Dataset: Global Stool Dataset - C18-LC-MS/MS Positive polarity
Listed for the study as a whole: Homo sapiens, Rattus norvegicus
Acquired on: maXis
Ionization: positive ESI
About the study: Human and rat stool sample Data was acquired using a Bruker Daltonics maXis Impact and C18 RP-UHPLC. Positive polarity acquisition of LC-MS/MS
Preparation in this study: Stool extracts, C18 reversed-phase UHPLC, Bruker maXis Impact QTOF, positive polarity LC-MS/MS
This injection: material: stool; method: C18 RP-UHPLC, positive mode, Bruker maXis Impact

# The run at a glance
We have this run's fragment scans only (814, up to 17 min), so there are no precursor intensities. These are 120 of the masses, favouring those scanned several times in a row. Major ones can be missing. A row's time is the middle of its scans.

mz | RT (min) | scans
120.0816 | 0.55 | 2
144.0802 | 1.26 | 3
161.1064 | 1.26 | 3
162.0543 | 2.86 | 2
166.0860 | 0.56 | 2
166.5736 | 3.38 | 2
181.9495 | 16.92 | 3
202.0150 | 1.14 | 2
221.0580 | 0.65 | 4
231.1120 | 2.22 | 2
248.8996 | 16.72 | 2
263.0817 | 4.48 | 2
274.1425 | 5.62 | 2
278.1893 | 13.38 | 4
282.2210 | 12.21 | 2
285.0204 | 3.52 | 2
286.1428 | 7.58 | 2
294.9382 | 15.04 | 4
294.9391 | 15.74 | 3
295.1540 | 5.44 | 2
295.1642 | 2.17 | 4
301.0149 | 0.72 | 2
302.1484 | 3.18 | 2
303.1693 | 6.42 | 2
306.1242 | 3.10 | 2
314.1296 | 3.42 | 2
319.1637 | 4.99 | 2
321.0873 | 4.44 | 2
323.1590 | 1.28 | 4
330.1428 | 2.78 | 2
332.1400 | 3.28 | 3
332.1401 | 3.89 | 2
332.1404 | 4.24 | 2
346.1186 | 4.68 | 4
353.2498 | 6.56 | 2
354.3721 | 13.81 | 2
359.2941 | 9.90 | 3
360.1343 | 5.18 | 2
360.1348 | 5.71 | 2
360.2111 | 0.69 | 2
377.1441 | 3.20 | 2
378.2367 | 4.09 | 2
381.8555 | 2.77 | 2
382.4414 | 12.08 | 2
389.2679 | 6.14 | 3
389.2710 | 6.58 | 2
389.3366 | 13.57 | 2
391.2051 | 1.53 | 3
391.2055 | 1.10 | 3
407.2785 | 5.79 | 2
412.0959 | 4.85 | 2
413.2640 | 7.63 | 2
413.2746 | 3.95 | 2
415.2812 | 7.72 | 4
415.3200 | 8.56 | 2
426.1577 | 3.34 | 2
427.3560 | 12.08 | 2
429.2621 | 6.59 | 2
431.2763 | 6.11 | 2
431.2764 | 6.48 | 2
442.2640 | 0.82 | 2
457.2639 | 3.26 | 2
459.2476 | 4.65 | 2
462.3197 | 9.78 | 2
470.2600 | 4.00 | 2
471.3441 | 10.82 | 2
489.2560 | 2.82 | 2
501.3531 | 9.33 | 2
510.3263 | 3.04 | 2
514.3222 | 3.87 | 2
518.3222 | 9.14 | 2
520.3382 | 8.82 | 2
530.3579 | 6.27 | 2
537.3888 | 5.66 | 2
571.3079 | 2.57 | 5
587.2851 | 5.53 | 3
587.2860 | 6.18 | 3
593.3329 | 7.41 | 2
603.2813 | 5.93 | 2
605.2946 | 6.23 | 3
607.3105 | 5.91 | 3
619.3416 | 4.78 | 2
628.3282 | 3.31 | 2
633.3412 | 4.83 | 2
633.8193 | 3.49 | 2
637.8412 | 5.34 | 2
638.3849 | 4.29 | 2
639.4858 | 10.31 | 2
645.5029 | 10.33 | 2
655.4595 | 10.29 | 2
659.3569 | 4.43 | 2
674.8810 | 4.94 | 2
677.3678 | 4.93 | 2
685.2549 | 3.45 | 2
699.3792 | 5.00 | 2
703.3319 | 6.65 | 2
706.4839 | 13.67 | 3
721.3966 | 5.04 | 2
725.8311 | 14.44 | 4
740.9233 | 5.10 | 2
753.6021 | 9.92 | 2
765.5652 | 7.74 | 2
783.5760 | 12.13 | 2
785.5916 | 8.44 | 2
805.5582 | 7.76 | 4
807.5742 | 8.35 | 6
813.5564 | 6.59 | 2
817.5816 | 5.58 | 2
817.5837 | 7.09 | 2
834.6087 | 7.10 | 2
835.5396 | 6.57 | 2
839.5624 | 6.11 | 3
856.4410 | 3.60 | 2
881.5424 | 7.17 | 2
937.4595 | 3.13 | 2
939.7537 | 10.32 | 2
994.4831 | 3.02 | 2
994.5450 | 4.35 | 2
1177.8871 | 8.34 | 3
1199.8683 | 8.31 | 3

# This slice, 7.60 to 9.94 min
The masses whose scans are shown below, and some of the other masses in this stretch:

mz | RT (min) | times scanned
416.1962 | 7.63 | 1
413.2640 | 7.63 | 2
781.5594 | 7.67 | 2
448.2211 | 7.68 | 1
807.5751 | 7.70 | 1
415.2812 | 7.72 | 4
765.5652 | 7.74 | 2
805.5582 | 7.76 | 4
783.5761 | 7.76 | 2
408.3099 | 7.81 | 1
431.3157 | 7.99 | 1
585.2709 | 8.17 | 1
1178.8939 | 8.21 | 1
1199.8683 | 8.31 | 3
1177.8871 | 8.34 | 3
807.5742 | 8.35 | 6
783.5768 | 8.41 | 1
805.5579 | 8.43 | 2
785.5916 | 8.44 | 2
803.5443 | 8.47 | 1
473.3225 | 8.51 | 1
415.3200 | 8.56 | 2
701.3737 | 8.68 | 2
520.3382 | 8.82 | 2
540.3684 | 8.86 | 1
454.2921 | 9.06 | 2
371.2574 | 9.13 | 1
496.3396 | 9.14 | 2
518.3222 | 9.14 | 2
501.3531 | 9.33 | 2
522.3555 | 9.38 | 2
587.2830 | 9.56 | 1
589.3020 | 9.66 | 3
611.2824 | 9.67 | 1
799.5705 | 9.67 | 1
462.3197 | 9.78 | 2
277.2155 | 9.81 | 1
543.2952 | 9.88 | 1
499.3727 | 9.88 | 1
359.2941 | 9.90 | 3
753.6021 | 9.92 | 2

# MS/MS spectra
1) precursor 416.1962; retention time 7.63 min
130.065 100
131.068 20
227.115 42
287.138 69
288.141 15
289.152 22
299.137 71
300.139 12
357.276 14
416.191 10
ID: Small ions: 130.065 C9H8N+. Commonly read as 130.065 (indole methylene), though other structures fit.

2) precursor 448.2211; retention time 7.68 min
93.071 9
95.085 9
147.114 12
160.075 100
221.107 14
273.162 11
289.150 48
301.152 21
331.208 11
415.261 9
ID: Tentative composition C26H30N3O4+. A better scan would help confirm this. Estimated probability 0.75.
Peak formulas, by exact mass: 301.152 C17H21N2O3+; 273.162 C21H21+; 221.107 C15H13N2+; 160.075 C10H10NO+; 95.085 C7H11+

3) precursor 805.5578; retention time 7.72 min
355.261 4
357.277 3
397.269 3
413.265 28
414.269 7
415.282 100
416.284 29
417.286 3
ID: Tentative composition C48H78NaO8+. Estimated probability 0.64.
Structure candidates for C48H78O8 [M+Na]+, most likely first: 13% CC(CCC(=O)OC1CCC2(C)C(C1)CC(O)C1C2CC(O)C2(C)C(C(C)CCC(=O)O)CCC12)C1CCC2C3CCC4CC(O)CCC4(C)C3CC(O)C12C; 11% CC(CCC(=O)OC1CCC2(C)C(C1)CC(O)C1C2CC(O)C2(C)C(C(C)CCC(=O)O)CCC12)C1CCC2C3C(O)CC4CC(O)CCC4(C)C3CCC12C; 76% none of these

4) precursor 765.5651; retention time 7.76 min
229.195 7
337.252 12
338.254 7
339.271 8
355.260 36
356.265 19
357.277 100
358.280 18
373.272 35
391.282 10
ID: C48H77O7+; most likely C48H76O7 as [M+H]+. No structure assigned. Estimated probability 0.73.
Peak formulas, by exact mass: 391.282 C24H39O4+; 373.272 C24H37O3+; 357.277 C24H37O2+; 355.260 C24H35O2+; 337.252 C24H33O+; 229.195 C17H25+
Structure candidates, most likely first: 26% CC(CCC(=O)OC1CCC2(C)C(C1)CC(O)C1C2CCC2(C)C(C(C)CCC(=O)O)CCC12)C1CCC2C3C(=O)CC4CC(O)CCC4(C)C3CCC12C as [M+H]+; 9% CC(CCC(=O)O)C1CCC2C3C(O)CC4CC(OC(=O)CCC(C)C5CCC6C7C(O)CC8CC(O)CCC8(C)C7CC(O)C56C)CCC4(C)C3CCC12C as [M+H-H2O]+; 4% CC(CCC(=O)OC1CCC2(C)C(CCC3C2CC(O)C2(C)C(C(C)CCC(=O)O)CCC32)C1)C1CCC2C3CCC4CC(O)CCC4(C)C3CC(=O)C12C as [M+H]+; 3% CC(CCC(=O)O)C1CCC2C3C(O)CC4CC(OC(=O)CCC(C)C5CCC6C7CCC8CC(O)CCC8(C)C7CC(=O)C56C)CCC4(C)C3CCC12C as [M+H]+ (in silico); 58% none of these

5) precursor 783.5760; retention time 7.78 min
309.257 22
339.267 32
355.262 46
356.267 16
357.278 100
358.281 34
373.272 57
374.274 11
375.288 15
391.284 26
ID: Tentatively CC(CCC(=O)O)C1CCC2C3C(O)CC4CC(OC(=O)CCC(C)C5CCC6C7C(O)CC8CC(O)CCC8(C)C7CC(O)C56C)CCC4(C)C3CCC12C or a related isomer (C48H78O8, [M+H]+). Estimated probability 0.51.
Peak formulas, by exact mass: 391.284 C24H39O4+; 375.288 C24H39O3+; 373.272 C24H37O3+; 357.278 C24H37O2+; 355.262 C24H35O2+; 339.267 C24H35O+; 309.257 C23H33+
Structure candidates for C48H78O8 [M+H]+, most likely first: 25% CC(CCC(=O)O)C1CCC2C3C(O)CC4CC(OC(=O)CCC(C)C5CCC6C7C(O)CC8CC(O)CCC8(C)C7CC(O)C56C)CCC4(C)C3CCC12C; 10% CC(CCC(=O)OC1CCC2(C)C(C1)CC(O)C1C2CC(O)C2(C)C(C(C)CCC(=O)O)CCC12)C1CCC2C3CCC4CC(O)CCC4(C)C3CC(O)C12C; 7% CC(CCC(=O)OC1CCC2(C)C(C1)CC(O)C1C2CC(O)C2(C)C(C(C)CCC(=O)O)CCC12)C1CCC2C3C(O)CC4CC(O)CCC4(C)C3CCC12C; 58% none of these

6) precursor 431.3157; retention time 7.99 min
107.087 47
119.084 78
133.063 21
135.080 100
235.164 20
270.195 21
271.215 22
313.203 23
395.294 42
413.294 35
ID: Tentative composition C27H43O4+.

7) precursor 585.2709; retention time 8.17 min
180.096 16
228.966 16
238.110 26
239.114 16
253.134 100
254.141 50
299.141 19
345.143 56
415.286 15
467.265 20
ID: Tentative composition C33H37N4O6+. Estimated probability 0.67.
Peak formulas, by exact mass: 345.143 C18H21N2O5+; 299.141 C22H19O+; 254.141 C16H18N2O+•; 238.110 C15H14N2O+•; 180.096 C5H14N3O4+

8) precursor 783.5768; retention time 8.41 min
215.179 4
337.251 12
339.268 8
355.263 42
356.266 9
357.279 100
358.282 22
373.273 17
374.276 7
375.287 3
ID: Tentatively CC(CCC(=O)O)C1CCC2C3C(O)CC4CC(OC(=O)CCC(C)C5CCC6C7C(O)CC8CC(O)CCC8(C)C7CC(O)C56C)CCC4(C)C3CCC12C or a related isomer (C48H78O8, [M+H]+). Estimated probability 0.52.
Peak formulas, by exact mass: 373.273 C24H37O3+; 357.279 C24H37O2+; 355.263 C24H35O2+; 339.268 C24H35O+; 337.251 C24H33O+; 215.179 C16H23+
Structure candidates for C48H78O8 [M+H]+, most likely first: 21% CC(CCC(=O)O)C1CCC2C3C(O)CC4CC(OC(=O)CCC(C)C5CCC6C7C(O)CC8CC(O)CCC8(C)C7CC(O)C56C)CCC4(C)C3CCC12C; 10% CC(CCC(=O)OC1CCC2(C)C(C1)CC(O)C1C2CC(O)C2(C)C(C(C)CCC(=O)O)CCC12)C1CCC2C3CCC4CC(O)CCC4(C)C3CC(O)C12C; 7% CC(CCC(=O)OC1CCC2(C)C(C1)CC(O)C1C2CC(O)C2(C)C(C(C)CCC(=O)O)CCC12)C1CCC2C3C(O)CC4CC(O)CCC4(C)C3CCC12C; 62% none of these

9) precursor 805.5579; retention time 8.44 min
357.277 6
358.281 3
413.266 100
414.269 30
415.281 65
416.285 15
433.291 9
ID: Appears at about the same time as scan 8, and the two masses fit one molecule, C48H78O8, as [M+H]+ there and [M+Na]+ here. Tentatively CC(CCC(=O)O)C1CCC2C3C(O)CC4CC(OC(=O)CCC(C)C5CCC6C7C(O)CC8CC(O)CCC8(C)C7CC(O)C56C)CCC4(C)C3CCC12C or a related isomer (C48H78O8, [M+Na]+). Another ion of the same compound would help confirm this. Estimated probability 0.51.
Peak formulas, by exact mass: 357.277 C24H37O2+

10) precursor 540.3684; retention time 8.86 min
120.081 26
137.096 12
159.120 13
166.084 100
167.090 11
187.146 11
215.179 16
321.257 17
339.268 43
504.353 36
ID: C33H50NO5+; most likely C33H49NO5 as [M+H]+. No structure assigned. Estimated probability 0.95. Class: Steroids and steroid derivatives.
Peak formulas, by exact mass: 339.268 C24H35O+; 321.257 C24H33+; 215.179 C16H23+; 187.146 C14H19+; 166.084 C9H12NO2+; 137.096 C9H13O+; 120.081 C8H10N+
Structure candidates for C33H49NO5 [M+H]+, most likely first: 18% Phenylalanine conjugated chenodeoxycholic acid, CC(CCC(=O)NC(Cc1ccccc1)C(=O)O)C1CCC2C3C(O)CC4CC(O)CCC4(C)C3CCC12C; 8% Phe-DCA, CC(CCC(=O)NC(Cc1ccccc1)C(=O)O)C1CCC2C3CCC4CC(O)CCC4(C)C3CC(O)C12C; 74% none of these

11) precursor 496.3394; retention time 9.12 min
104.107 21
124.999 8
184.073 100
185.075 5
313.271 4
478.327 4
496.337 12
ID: Fragments are those of a lysophosphatidylcholine. Mass fits LPC 16:0, C24H50NO7P, as [M+H]+. Branching and the place of the chain on the backbone are not determined.
Peak formulas, by exact mass: 496.337 precursor; 478.327 C24H49NO6P+; 313.271 C19H37O3+; 184.073 C5H15NO4P+; 124.999 C2H6O4P+; 104.107 C5H14NO+

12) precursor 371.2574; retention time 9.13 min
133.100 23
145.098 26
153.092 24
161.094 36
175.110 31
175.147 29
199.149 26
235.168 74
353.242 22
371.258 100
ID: [M+H]+ of C24H34O3; best candidate, uncertain: CC(CCC(=O)O)C1CCC2C3=CC=C4CC(=O)CCC4(C)C3CCC21C.

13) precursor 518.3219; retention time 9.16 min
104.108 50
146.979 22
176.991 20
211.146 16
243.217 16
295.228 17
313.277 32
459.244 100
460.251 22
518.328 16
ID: Appears at about the same time as scan 11, and together they fit one molecule, C24H50NO7P, as [M+H]+ there and [M+Na]+ here. Probably LPC 16:0, C24H50NO7P, as [M+Na]+.

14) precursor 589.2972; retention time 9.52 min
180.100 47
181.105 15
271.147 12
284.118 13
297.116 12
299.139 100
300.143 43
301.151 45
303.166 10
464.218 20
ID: Tentative composition C33H41N4O6+. A better scan would help confirm this. Estimated probability 0.60.
Peak formulas, by exact mass: 301.151 C17H21N2O3+; 299.139 C17H19N2O3+; 297.116 C12H17N4O5+; 271.147 C21H19+; 180.100 C10H14NO2+
Structure candidates for C33H40N4O6 [M+H]+, most likely first: 21% CCC1=C(C)C(=Cc2[nH]c(Cc3[nH]c(C=C4NC(=O)C(C)=C4CC)c(C)c3CCC(=O)O)c(CCC(=O)O)c2C)NC1=O; 3% CCC1=C(C)C(Cc2[nH]c(Cc3[nH]c(CC4=NC(=O)C(C)=C4CC)c(C)c3CCC(=O)O)c(CCC(=O)O)c2C)=NC1=O; 76% none of these

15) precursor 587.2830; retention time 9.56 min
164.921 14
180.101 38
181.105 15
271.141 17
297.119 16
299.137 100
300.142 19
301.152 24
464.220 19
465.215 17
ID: C33H39N4O6+; most likely C33H38N4O6 as [M+H]+. No structure assigned. A better scan would help confirm this. Estimated probability 0.86.
Peak formulas, by exact mass: 465.215 C30H29N2O3+; 464.220 C31H30NO3+; 301.152 C17H21N2O3+; 299.137 C17H19N2O3+; 271.141 C16H19N2O2+; 180.101 C10H14NO2+

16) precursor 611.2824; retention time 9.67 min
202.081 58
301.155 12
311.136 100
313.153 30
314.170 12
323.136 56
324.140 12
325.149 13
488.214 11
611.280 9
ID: Tentative composition C33H40N4NaO6+. Estimated probability 0.52. Class: Tetrapyrroles and derivatives.
Peak formulas, by exact mass: 611.280 precursor; 202.081 C7H12N3O4+

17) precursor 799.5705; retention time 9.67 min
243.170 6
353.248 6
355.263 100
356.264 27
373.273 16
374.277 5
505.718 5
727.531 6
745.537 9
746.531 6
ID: Tentative composition C48H79O9+. Estimated probability 0.66.
Peak formulas, by exact mass: 745.537 C48H73O6+; 373.273 C24H37O3+; 355.263 C24H35O2+
Structure candidates for C48H78O9 [M+H]+, most likely first: 39% CC(CCC(=O)OC1CCC2(C)C(C1)CC(O)C1C2CC(O)C2(C)C(C(C)CCC(=O)O)CCC12)C1CCC2C3C(O)CC4CC(O)CCC4(C)C3CC(O)C12C; 61% none of these

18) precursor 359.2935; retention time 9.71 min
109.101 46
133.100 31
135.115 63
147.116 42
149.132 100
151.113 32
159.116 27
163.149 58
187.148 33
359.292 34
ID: Tentatively Lithocholic acid, CC(CCC(=O)O)C1CCC2C3CCC4CC(O)CCC4(C)C3CCC12C or a related isomer (C24H40O3, [M+H-H2O]+).

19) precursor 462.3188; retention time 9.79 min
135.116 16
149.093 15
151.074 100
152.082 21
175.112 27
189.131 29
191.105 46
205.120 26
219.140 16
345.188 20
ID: Tentative composition C27H44NO5+. A better scan would help confirm this.

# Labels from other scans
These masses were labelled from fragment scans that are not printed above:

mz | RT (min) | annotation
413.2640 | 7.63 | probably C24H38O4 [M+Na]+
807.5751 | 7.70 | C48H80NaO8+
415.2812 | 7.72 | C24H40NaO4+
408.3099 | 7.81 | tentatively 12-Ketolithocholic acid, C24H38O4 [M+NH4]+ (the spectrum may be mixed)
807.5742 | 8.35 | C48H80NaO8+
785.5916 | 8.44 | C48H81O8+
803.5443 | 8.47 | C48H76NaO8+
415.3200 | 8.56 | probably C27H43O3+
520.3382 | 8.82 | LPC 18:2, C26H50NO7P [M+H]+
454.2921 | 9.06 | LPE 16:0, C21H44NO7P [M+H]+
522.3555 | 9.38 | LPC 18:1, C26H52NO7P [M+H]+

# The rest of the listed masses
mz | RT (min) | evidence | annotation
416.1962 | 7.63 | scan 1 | no label
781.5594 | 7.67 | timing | probably [2M+H]+ of the molecule that gives 413.2640 (C24H38O4)
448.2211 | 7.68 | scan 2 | tentatively C26H30N3O4+
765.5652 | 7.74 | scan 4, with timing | probably [M+H-H2O]+ of the molecule that gives 783.5761 (C48H78O8)
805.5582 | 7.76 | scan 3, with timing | probably [M+Na]+ of the molecule that gives 783.5761 (C48H78O8)
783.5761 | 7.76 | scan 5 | tentatively CC(CCC(=O)O)C1CCC2C3C(O)CC4CC(OC(=O)CCC(C)C5CCC6C7C(O)CC8CC(O)CCC8(C)C7CC(O)C56C)CCC4(C)C3CCC12C or an isomer, C48H78O8 [M+H]+
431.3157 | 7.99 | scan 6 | tentatively C27H43O4+
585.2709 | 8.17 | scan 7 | tentatively C33H37N4O6+
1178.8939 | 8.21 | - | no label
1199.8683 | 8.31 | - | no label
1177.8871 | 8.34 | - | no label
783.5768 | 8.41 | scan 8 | tentatively CC(CCC(=O)O)C1CCC2C3C(O)CC4CC(OC(=O)CCC(C)C5CCC6C7C(O)CC8CC(O)CCC8(C)C7CC(O)C56C)CCC4(C)C3CCC12C or an isomer, C48H78O8 [M+H]+
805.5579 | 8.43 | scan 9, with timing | probably [M+Na]+ of the molecule that gives 783.5768 (C48H78O8)
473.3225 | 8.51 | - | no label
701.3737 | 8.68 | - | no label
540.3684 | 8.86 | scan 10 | probably C33H49NO5 [M+H]+
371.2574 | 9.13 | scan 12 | tentatively CC(CCC(=O)O)C1CCC2C3=CC=C4CC(=O)CCC4(C)C3CCC21C, C24H34O3 [M+H]+
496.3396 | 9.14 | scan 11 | LPC 16:0, C24H50NO7P [M+H]+
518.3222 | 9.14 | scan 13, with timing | probably [M+Na]+ of the molecule that gives 496.3396 (LPC 16:0)
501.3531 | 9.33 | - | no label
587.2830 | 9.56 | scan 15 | probably C33H38N4O6 [M+H]+
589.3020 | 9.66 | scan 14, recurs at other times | tentatively C33H41N4O6+ (perhaps background, or a peak's tail)
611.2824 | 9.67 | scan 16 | tentatively C33H40N4NaO6+
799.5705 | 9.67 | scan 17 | tentatively C48H79O9+
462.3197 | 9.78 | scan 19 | tentatively C27H44NO5+
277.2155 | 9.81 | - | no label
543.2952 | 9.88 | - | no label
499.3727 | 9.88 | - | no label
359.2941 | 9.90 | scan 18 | tentatively Lithocholic acid or an isomer, C24H40O3 [M+H-H2O]+
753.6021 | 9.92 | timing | probably [2M+H]+ of the molecule that gives 359.2941 (tentatively Lithocholic acid or an isomer)

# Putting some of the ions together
- At 7.63 min, 2 masses probably come from one molecule, C24H38O4: 413.2640 [M+Na]+ and 781.5594 [2M+H]+.
- At 7.76 min, 3 masses probably come from one molecule, tentatively CC(CCC(=O)O)C1CCC2C3C(O)CC4CC(OC(=O)CCC(C)C5CCC6C7C(O)CC8CC(O)CCC8(C)C7CC(O)C56C)CCC4(C)C3CCC12C or an isomer (C48H78O8): 783.5761 [M+H]+, 805.5582 [M+Na]+ and 765.5652 [M+H-H2O]+.
- At 8.41 min, 2 masses probably come from one molecule, tentatively CC(CCC(=O)O)C1CCC2C3C(O)CC4CC(OC(=O)CCC(C)C5CCC6C7C(O)CC8CC(O)CCC8(C)C7CC(O)C56C)CCC4(C)C3CCC12C or an isomer (C48H78O8): 783.5768 [M+H]+ and 805.5579 [M+Na]+.
- At 9.14 min, 2 masses probably come from one molecule, LPC 16:0 (C24H50NO7P): 496.3396 [M+H]+ and 518.3222 [M+Na]+.
- At 9.90 min, 2 masses probably come from one molecule, tentatively Lithocholic acid or an isomer (C24H40O3): 359.2941 [M+H-H2O]+ and 753.6021 [2M+H]+.